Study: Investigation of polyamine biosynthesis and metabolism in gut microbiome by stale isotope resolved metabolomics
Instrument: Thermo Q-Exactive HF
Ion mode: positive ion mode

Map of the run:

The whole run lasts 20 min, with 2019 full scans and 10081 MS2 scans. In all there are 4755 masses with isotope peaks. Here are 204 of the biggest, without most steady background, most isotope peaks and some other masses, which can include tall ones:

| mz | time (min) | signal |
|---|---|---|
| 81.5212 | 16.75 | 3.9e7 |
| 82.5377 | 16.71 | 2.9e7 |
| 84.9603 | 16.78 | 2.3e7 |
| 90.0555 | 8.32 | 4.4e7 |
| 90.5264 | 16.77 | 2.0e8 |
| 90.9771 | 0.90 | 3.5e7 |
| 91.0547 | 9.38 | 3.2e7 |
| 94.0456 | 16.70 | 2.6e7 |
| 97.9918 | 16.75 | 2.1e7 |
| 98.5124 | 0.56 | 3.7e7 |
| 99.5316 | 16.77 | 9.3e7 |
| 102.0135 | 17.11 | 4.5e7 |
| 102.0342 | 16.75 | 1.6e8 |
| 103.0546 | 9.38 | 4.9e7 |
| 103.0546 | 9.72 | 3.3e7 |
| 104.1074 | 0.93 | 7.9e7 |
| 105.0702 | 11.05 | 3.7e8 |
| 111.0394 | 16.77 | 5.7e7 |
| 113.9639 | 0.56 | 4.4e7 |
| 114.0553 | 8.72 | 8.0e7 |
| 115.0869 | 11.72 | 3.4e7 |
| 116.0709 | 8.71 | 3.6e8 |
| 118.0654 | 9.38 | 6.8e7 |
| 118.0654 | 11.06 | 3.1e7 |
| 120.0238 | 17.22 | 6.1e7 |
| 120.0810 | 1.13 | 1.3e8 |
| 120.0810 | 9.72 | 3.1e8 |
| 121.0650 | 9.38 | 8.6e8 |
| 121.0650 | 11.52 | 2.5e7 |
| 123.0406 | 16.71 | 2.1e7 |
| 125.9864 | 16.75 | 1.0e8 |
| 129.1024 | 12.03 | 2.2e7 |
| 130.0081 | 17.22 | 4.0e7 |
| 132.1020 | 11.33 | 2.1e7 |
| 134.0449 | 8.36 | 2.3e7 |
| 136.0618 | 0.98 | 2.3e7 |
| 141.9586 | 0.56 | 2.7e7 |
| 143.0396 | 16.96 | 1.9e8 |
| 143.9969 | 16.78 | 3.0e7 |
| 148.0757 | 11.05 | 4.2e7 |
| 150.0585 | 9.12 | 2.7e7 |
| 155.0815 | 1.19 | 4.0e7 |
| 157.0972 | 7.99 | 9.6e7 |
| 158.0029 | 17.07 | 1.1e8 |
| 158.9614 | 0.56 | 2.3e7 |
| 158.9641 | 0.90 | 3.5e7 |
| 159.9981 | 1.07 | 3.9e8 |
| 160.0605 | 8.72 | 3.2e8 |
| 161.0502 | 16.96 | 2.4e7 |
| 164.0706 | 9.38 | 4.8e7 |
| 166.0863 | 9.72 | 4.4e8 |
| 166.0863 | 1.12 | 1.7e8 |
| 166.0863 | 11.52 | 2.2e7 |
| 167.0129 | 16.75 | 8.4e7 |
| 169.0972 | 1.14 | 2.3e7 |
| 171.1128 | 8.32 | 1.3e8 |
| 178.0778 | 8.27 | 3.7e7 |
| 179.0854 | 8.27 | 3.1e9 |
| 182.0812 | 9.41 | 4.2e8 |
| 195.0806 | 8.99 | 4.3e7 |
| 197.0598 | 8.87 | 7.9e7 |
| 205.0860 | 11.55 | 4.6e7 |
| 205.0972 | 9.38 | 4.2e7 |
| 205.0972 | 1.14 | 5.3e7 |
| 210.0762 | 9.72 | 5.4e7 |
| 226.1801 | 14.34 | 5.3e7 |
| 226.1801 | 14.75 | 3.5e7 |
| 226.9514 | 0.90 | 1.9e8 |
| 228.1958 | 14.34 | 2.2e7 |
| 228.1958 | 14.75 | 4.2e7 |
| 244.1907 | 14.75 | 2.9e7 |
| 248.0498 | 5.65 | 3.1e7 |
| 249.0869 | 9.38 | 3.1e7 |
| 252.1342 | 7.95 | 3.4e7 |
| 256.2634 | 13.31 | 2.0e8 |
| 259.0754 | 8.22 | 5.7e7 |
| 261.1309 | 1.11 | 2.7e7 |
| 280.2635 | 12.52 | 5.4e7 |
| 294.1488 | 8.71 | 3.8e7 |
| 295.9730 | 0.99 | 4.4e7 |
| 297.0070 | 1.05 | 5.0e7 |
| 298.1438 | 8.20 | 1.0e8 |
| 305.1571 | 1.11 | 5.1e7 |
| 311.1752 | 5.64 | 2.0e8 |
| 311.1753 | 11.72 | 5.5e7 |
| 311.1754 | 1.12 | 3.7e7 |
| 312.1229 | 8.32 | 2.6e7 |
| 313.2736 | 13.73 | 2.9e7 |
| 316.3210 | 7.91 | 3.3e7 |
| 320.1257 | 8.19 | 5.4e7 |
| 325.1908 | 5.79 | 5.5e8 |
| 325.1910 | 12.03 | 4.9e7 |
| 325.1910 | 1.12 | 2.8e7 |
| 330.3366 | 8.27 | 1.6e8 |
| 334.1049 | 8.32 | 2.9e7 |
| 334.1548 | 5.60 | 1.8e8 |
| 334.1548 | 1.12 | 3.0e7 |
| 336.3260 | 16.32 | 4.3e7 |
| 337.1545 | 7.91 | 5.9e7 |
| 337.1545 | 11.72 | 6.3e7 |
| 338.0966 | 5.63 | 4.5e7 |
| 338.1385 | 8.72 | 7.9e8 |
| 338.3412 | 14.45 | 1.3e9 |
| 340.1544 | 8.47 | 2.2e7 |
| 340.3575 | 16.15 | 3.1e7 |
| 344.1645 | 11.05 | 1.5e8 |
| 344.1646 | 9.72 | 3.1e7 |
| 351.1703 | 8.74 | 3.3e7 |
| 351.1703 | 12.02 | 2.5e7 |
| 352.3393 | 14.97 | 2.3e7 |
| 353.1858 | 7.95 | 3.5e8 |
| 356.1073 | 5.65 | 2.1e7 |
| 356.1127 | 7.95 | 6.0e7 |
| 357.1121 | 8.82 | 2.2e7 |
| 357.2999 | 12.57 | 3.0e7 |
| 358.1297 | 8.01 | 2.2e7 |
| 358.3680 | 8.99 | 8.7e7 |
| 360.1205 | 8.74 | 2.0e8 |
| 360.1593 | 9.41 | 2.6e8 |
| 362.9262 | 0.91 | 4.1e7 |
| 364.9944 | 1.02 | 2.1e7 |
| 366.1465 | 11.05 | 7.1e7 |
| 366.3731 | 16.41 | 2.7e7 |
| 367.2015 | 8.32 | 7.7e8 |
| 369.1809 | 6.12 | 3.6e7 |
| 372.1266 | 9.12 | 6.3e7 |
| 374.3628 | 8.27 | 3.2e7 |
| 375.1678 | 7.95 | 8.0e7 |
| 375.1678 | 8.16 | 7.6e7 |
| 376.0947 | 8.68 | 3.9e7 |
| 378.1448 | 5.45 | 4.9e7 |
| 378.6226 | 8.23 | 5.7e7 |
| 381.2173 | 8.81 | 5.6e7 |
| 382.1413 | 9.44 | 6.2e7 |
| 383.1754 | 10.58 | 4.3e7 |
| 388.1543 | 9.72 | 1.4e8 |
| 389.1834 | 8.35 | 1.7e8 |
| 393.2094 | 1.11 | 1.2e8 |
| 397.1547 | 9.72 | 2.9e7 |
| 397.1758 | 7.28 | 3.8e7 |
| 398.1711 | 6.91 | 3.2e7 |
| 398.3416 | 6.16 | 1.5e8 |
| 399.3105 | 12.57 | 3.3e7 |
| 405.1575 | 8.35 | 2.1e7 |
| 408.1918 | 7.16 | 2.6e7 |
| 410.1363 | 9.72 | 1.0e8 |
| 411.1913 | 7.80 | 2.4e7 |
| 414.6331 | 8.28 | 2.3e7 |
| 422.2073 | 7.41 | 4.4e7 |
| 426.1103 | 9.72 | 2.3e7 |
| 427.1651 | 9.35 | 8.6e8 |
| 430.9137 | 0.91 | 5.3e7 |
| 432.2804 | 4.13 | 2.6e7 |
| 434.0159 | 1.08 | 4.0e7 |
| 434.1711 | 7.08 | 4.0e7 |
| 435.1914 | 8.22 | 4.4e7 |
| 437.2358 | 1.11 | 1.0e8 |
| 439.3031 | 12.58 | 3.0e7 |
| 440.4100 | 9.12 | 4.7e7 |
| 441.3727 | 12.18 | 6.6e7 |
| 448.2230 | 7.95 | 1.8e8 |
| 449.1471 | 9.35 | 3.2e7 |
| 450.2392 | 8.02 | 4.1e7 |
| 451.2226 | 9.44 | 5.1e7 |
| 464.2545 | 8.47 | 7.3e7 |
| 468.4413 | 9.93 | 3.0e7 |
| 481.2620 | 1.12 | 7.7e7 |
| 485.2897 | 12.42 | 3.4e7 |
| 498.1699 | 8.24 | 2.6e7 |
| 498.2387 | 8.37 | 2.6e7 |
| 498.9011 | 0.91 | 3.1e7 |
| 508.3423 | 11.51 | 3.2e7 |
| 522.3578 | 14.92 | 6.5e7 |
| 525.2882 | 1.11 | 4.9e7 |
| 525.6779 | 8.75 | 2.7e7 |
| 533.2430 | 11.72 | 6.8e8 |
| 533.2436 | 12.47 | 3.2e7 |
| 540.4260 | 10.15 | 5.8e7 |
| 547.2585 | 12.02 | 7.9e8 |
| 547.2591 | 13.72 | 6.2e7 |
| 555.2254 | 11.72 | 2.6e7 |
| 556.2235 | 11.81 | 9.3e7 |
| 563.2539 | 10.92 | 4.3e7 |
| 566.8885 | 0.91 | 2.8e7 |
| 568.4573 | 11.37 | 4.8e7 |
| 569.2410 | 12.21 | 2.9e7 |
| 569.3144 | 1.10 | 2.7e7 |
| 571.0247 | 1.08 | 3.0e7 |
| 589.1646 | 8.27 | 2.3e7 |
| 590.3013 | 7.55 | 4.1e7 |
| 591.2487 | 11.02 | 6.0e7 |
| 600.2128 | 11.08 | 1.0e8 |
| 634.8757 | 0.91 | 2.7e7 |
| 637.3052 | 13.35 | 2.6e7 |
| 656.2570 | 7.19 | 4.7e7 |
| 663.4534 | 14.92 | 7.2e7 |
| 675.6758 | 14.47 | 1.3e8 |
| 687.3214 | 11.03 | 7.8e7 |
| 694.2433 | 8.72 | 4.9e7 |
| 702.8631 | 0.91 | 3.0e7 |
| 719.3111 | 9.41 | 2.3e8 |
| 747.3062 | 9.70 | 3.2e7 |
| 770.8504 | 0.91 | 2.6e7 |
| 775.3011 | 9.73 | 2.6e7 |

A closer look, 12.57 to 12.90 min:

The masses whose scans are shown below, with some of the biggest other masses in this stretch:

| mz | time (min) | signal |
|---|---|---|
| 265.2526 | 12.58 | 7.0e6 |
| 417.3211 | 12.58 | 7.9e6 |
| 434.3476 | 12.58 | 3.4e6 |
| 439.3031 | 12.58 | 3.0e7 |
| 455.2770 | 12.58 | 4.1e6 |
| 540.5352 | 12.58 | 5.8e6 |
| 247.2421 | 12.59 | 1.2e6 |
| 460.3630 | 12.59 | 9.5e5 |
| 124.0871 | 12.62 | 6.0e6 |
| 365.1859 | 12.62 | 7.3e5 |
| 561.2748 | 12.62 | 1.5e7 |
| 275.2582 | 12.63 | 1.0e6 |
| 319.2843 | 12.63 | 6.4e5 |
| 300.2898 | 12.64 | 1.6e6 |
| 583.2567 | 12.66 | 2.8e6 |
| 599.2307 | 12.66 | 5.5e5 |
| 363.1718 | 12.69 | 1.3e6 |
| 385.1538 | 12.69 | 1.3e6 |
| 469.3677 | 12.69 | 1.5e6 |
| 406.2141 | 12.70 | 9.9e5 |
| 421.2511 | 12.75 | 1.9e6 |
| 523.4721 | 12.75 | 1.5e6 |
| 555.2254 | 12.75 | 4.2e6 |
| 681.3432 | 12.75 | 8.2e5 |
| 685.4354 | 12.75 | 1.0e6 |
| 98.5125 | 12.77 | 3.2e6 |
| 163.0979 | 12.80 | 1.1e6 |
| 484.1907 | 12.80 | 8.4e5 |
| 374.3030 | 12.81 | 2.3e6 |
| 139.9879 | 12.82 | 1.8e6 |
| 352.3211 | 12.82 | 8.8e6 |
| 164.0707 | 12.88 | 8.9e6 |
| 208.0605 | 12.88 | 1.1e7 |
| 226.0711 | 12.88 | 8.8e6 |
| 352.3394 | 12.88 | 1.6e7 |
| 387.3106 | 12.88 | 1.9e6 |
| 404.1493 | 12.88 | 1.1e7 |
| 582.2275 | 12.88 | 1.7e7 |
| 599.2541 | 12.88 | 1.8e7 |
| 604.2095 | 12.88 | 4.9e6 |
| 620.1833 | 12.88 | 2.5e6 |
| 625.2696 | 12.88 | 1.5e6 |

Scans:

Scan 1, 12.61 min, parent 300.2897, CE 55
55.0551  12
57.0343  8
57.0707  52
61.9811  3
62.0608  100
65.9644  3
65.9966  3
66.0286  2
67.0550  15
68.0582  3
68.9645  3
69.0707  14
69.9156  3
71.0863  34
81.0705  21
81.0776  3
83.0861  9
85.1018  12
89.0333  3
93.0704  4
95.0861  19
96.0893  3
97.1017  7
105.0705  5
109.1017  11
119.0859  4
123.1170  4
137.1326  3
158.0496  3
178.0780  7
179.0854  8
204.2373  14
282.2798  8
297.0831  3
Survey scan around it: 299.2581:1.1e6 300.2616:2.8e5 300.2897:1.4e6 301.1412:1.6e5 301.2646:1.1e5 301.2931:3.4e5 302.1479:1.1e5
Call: Level 3: NAE 16:0 | C18H37NO2 | [M+H]+. The spectrum gives chain length, not branching or attachment site.
Annotated peaks:
  55.0551 C4H7+
  57.0343 C3H5O+
  57.0707 C4H9+
  62.0608 C2H8NO+
  67.0550 C5H7+
  69.0707 C5H9+
  71.0863 C5H11+
  81.0705 C6H9+
  83.0861 C6H11+
  85.1018 C6H13+
  93.0704 C7H9+
  95.0861 C7H11+
  97.1017 C7H13+
  105.0705 C8H9+
  109.1017 C8H13+
  123.1170 C9H15+
  282.2798 C18H36NO+ (H2O lost)

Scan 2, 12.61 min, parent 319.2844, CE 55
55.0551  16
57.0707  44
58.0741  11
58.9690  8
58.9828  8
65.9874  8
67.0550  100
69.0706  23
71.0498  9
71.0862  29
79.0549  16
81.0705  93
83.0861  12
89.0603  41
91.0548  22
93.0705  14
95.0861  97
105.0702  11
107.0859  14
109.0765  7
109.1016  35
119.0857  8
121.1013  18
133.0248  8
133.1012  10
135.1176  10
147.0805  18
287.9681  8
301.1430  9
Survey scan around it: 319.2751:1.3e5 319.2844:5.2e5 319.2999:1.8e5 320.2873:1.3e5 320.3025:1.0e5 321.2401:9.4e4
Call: Ion C18H39O4+, likely [M+H]+ of C18H38O4; structure open.
Annotated peaks:
  55.0551 C4H7+
  57.0707 C4H9+
  67.0550 C5H7+
  69.0706 C5H9+
  71.0498 C4H7O+
  71.0862 C5H11+
  79.0549 C6H7+
  81.0705 C6H9+
  83.0861 C6H11+
  91.0548 C7H7+
  93.0705 C7H9+
  95.0861 C7H11+
  105.0702 C8H9+
  107.0859 C8H11+
  109.1016 C8H13+
  119.0857 C9H11+
  121.1013 C9H13+
  133.1012 C10H13+
  135.1176 C10H15+

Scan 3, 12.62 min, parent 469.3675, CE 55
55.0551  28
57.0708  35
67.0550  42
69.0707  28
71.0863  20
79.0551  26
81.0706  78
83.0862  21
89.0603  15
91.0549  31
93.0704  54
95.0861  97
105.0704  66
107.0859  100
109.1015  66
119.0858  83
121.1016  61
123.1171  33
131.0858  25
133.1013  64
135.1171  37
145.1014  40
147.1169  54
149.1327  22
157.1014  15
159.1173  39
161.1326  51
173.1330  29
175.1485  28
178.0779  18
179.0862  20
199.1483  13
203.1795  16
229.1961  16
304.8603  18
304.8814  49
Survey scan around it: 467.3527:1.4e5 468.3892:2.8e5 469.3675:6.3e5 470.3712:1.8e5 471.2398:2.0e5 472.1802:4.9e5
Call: Ion C31H49O3+, likely [M+H]+ of C31H48O3; structure open.
Annotated peaks:
  55.0551 C4H7+
  57.0708 C4H9+
  67.0550 C5H7+
  69.0707 C5H9+
  71.0863 C5H11+
  79.0551 C6H7+
  81.0706 C6H9+
  83.0862 C6H11+
  91.0549 C7H7+
  93.0704 C7H9+
  95.0861 C7H11+
  105.0704 C8H9+
  107.0859 C8H11+
  109.1015 C8H13+
  119.0858 C9H11+
  121.1016 C9H13+
  123.1171 C9H15+
  131.0858 C10H11+
  133.1013 C10H13+
  135.1171 C10H15+
  145.1014 C11H13+
  147.1169 C11H15+
  149.1327 C11H17+
  157.1014 C12H13+
  159.1173 C12H15+
  161.1326 C12H17+
  173.1330 C13H17+
  175.1485 C13H19+
  178.0779 C14H10+•
  179.0862 C14H11+
  199.1483 C15H19+
  203.1795 C15H23+
  229.1961 C17H25+

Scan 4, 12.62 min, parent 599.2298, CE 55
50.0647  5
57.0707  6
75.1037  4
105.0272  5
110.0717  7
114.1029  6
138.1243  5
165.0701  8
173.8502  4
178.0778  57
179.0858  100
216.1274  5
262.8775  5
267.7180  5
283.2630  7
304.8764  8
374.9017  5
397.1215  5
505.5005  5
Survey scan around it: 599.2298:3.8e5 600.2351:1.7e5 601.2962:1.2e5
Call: Small ions: 114.1029 C5H12N3+, 110.0717 C5H8N3+.

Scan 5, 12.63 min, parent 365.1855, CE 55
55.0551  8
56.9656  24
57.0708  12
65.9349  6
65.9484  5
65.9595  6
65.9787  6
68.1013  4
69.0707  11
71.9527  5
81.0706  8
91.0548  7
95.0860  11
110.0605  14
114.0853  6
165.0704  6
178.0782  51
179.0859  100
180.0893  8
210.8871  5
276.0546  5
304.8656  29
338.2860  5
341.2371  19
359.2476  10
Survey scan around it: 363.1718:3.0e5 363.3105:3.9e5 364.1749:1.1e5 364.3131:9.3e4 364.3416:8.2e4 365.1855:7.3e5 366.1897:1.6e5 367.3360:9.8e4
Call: Formula candidates: C22H25N2O3+ 0.20. Small ions: 110.0605 C6H8NO+, 95.0860 C7H11+, 91.0548 C7H7+, 81.0706 C6H9+.

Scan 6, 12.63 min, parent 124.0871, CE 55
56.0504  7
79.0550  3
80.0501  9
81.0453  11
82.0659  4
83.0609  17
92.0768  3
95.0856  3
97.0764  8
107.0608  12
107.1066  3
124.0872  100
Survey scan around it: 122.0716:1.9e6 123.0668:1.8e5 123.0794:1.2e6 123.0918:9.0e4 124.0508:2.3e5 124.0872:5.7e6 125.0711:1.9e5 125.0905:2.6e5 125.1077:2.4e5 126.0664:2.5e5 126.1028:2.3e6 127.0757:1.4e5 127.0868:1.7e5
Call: Composition C6H10N3+; not identified further.
Annotated peaks:
  56.0504 C3H6N+ (C3H4N2 lost)
  80.0501 C5H6N+ (CH4N2 lost)
  81.0453 C4H5N2+ (C2H5N lost)
  82.0659 C5H8N+ (CH2N2 lost)
  83.0609 C4H7N2+ (C2H3N lost)
  97.0764 C5H9N2+ (HCN lost)
  107.0608 C6H7N2+ (NH3 lost)
  124.0872 precursor

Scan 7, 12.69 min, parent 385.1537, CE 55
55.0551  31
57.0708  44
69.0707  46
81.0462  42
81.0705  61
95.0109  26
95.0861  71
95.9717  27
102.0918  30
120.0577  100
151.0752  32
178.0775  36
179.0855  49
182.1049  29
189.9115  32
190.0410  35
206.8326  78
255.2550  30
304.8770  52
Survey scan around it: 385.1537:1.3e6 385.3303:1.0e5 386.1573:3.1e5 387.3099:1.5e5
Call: Ion C20H27NaO4P+, likely [M+Na]+ of C20H27O4P; structure open. This ion alone may not settle the call.
Annotated peaks:
  55.0551 C4H7+
  57.0708 C4H9+
  69.0707 C5H9+
  81.0705 C6H9+
  95.0861 C7H11+
  120.0577 C8H8O+•
  178.0775 C14H10+•
  179.0855 C14H11+

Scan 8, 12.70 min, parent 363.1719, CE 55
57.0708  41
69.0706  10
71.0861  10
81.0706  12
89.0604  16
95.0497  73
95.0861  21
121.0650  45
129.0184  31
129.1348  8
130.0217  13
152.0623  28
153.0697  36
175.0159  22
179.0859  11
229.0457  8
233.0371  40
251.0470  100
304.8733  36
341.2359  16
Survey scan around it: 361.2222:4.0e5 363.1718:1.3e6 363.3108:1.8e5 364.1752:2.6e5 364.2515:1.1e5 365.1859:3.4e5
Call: Appears at about the same time as scan 7, and the two masses fit one molecule, C20H27O4P, as [M+Na]+ there and [M+H]+ here. So this ion is probably C20H28O4P+.
Annotated peaks:
  57.0708 C4H9+
  69.0706 C5H9+
  71.0861 C5H11+
  81.0706 C6H9+
  95.0497 C6H7O+
  95.0861 C7H11+
  121.0650 C8H9O+
  152.0623 C12H8+•
  153.0697 C12H9+
  175.0159 C6H8O4P+ (C14H20 lost)
  179.0859 C14H11+
  233.0371 C12H10O3P+ (C8H18O lost)
  251.0470 C12H12O4P+ (C8H16 lost)

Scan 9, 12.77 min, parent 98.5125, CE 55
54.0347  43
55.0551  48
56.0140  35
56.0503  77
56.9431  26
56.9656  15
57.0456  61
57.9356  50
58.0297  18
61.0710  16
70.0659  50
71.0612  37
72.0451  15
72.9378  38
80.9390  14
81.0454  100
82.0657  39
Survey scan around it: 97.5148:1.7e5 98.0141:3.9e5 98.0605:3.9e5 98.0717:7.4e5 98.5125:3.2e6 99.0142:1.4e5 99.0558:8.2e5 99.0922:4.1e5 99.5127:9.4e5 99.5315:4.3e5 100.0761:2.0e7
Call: Unknown.

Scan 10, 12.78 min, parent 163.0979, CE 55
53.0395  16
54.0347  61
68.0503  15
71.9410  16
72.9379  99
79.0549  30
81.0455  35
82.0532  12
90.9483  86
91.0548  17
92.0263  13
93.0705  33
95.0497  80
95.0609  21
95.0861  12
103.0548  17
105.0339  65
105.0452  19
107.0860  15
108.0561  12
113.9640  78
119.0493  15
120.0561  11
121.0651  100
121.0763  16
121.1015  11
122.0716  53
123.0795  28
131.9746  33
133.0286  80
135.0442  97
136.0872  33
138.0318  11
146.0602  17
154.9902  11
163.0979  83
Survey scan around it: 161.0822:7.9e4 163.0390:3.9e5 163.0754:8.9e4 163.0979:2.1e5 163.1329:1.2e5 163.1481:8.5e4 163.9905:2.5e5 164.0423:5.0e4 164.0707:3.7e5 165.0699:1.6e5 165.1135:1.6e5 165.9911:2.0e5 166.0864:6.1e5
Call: Ion formula probably C8H11N4+. Some main peaks are unassigned, so the spectrum may be mixed. The spectrum may be mixed.

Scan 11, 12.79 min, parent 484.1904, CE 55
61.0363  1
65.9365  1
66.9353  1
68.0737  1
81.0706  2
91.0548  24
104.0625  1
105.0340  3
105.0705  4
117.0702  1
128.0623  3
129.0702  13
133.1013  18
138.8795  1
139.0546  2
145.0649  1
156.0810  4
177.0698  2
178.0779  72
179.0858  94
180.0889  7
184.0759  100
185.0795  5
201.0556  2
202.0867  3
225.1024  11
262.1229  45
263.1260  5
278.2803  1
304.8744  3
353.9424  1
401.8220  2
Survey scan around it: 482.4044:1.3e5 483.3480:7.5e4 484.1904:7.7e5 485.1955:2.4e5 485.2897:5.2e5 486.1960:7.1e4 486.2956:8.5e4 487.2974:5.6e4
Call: Small ions: 133.1013 C10H13+, 129.0702 C10H9+, 91.0548 C7H7+. Possible markers: 91.0548 (benzyl or tropylium).

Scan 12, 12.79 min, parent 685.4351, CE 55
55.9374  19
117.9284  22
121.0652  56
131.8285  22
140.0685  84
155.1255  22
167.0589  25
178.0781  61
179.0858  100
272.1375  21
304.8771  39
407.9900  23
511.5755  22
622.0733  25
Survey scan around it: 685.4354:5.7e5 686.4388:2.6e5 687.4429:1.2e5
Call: Composition C42H63NaO4P+; not identified further. This ion alone may not settle the call. Some main peaks are unassigned, so the spectrum may be mixed.

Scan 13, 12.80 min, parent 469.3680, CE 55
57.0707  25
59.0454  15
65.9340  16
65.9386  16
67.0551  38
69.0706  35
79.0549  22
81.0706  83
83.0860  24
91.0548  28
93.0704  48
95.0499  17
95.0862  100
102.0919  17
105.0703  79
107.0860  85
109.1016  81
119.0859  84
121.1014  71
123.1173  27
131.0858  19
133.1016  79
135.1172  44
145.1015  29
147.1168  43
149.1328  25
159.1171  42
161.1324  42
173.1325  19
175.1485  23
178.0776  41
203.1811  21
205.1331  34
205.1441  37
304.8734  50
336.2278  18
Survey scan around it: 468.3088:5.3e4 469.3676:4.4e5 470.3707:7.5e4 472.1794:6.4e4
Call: Ion C31H49O3+, likely [M+H]+ of C31H48O3; structure open.
Annotated peaks:
  57.0707 C4H9+
  67.0551 C5H7+
  69.0706 C5H9+
  79.0549 C6H7+
  81.0706 C6H9+
  83.0860 C6H11+
  91.0548 C7H7+
  93.0704 C7H9+
  95.0499 C6H7O+
  95.0862 C7H11+
  105.0703 C8H9+
  107.0860 C8H11+
  109.1016 C8H13+
  119.0859 C9H11+
  121.1014 C9H13+
  123.1173 C9H15+
  131.0858 C10H11+
  133.1016 C10H13+
  135.1172 C10H15+
  145.1015 C11H13+
  147.1168 C11H15+
  149.1328 C11H17+
  159.1171 C12H15+
  161.1324 C12H17+
  173.1325 C13H17+
  175.1485 C13H19+
  178.0776 C14H10+•
  203.1811 C15H23+

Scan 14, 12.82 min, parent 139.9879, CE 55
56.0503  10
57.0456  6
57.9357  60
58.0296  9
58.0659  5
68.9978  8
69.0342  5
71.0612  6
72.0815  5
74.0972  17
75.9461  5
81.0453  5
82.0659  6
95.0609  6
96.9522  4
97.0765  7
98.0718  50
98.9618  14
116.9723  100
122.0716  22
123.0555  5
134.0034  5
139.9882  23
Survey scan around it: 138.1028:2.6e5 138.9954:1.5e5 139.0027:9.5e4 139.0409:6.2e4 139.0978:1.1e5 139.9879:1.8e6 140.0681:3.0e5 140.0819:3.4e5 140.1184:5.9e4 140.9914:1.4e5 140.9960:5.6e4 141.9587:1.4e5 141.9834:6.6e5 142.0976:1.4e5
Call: Likely nickel adduct ion: NiC4H6N2+.

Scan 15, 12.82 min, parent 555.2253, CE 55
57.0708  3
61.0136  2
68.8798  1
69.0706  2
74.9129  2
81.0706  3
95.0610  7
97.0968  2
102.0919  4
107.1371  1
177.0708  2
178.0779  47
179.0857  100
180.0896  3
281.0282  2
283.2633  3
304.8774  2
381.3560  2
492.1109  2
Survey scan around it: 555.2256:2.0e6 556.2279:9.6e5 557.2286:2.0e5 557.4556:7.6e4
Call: Ion C34H32N2NaO4+, likely [M+Na]+ of C34H32N2O4; structure open. This ion alone may not settle the call.
Annotated peaks:
  95.0610 C5H7N2+
  178.0779 C14H10+•
  179.0857 C14H11+

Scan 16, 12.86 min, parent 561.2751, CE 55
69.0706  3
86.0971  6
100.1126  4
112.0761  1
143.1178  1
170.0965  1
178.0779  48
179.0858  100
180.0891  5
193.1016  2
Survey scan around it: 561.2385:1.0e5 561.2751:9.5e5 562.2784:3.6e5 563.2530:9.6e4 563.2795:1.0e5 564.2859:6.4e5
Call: Formula candidates: C36H37N2O4+ 0.69. If right, neutral C36H36N2O4, [M+H]+. Assuming C36H37N2O4+: peaks explained: 179.0858 C14H11+, 100.1126 C6H14N+, 86.0971 C5H12N+.

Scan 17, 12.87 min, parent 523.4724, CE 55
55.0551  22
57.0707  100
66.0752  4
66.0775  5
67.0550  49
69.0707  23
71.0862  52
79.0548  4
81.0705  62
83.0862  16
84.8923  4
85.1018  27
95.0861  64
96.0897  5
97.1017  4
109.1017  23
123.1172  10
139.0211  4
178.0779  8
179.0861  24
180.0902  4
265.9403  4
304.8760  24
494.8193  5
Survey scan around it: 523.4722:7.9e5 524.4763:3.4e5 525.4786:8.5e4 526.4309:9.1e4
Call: Ion C33H63O4+, likely [M+H-H2O]+ of C33H64O5; structure open. Class: Glycerolipids.
Annotated peaks:
  55.0551 C4H7+
  57.0707 C4H9+
  67.0550 C5H7+
  69.0707 C5H9+
  71.0862 C5H11+
  79.0548 C6H7+
  81.0705 C6H9+
  83.0862 C6H11+
  85.1018 C6H13+
  95.0861 C7H11+
  97.1017 C7H13+
  109.1017 C8H13+
  123.1172 C9H15+

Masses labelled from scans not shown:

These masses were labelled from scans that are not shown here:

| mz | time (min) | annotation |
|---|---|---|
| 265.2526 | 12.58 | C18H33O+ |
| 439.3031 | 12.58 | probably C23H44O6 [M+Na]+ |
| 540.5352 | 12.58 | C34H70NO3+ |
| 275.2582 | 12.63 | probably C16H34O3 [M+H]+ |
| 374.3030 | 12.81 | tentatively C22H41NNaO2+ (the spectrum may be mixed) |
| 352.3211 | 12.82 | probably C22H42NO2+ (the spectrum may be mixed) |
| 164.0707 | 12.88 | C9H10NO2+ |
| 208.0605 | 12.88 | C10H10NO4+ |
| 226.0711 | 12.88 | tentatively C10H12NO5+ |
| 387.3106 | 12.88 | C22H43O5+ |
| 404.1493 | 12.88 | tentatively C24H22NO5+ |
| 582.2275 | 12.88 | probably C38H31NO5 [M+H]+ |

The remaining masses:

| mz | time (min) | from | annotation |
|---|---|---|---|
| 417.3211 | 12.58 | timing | probably [M+H]+ of the molecule that gives 439.3031 (C23H44O6) |
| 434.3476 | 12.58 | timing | probably [M+NH4]+ of the molecule that gives 439.3031 (C23H44O6) |
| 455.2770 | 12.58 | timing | probably [M+K]+ of the molecule that gives 439.3031 (C23H44O6) |
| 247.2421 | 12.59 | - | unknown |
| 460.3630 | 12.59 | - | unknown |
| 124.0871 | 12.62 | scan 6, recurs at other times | C6H10N3+ (perhaps background, or a peak's tail) |
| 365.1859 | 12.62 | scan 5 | unknown |
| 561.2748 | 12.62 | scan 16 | unknown |
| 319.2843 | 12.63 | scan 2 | probably C18H38O4 [M+H]+ |
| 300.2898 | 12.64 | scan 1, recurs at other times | NAE 16:0, C18H37NO2 [M+H]+ (perhaps background, or a peak's tail) |
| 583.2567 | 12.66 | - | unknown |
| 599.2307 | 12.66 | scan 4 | unknown |
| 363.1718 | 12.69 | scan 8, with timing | probably [M+H]+ of the molecule that gives 385.1538 (C20H27O4P) |
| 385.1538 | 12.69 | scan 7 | probably C20H27O4P [M+Na]+ |
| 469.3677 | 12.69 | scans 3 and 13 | probably C31H48O3 [M+H]+ |
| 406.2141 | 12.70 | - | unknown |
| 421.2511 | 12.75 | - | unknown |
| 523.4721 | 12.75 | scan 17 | probably C33H64O5 [M+H-H2O]+ |
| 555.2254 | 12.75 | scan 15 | probably C34H32N2O4 [M+Na]+ |
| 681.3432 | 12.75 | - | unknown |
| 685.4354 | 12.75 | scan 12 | probably C42H63NaO4P+ (the spectrum may be mixed) |
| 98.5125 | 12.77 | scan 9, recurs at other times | unknown (perhaps background, or a peak's tail) |
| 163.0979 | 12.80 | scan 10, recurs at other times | tentatively C8H11N4+ (the spectrum may be mixed) (perhaps background, or a peak's tail) |
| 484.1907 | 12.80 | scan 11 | unknown |
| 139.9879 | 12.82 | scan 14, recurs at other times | probably a nickel adduct ion (perhaps background, or a peak's tail) |
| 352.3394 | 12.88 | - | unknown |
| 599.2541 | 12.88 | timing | probably [M+NH4]+ of the molecule that gives 582.2275 (C38H31NO5) |
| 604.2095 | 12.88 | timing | probably [M+Na]+ of the molecule that gives 582.2275 (C38H31NO5) |
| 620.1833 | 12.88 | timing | probably [M+K]+ of the molecule that gives 582.2275 (C38H31NO5) |
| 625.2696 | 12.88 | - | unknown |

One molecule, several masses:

- At 12.58 min, 4 masses probably come from one molecule, C23H44O6: 439.3031 [M+Na]+, 417.3211 [M+H]+, 434.3476 [M+NH4]+ and 455.2770 [M+K]+.
- At 12.69 min, 2 masses probably come from one molecule, C20H27O4P: 385.1538 [M+Na]+ and 363.1718 [M+H]+.
- At 12.88 min, 4 masses probably come from one molecule, C38H31NO5: 582.2275 [M+H]+, 604.2095 [M+Na]+, 599.2541 [M+NH4]+ and 620.1833 [M+K]+.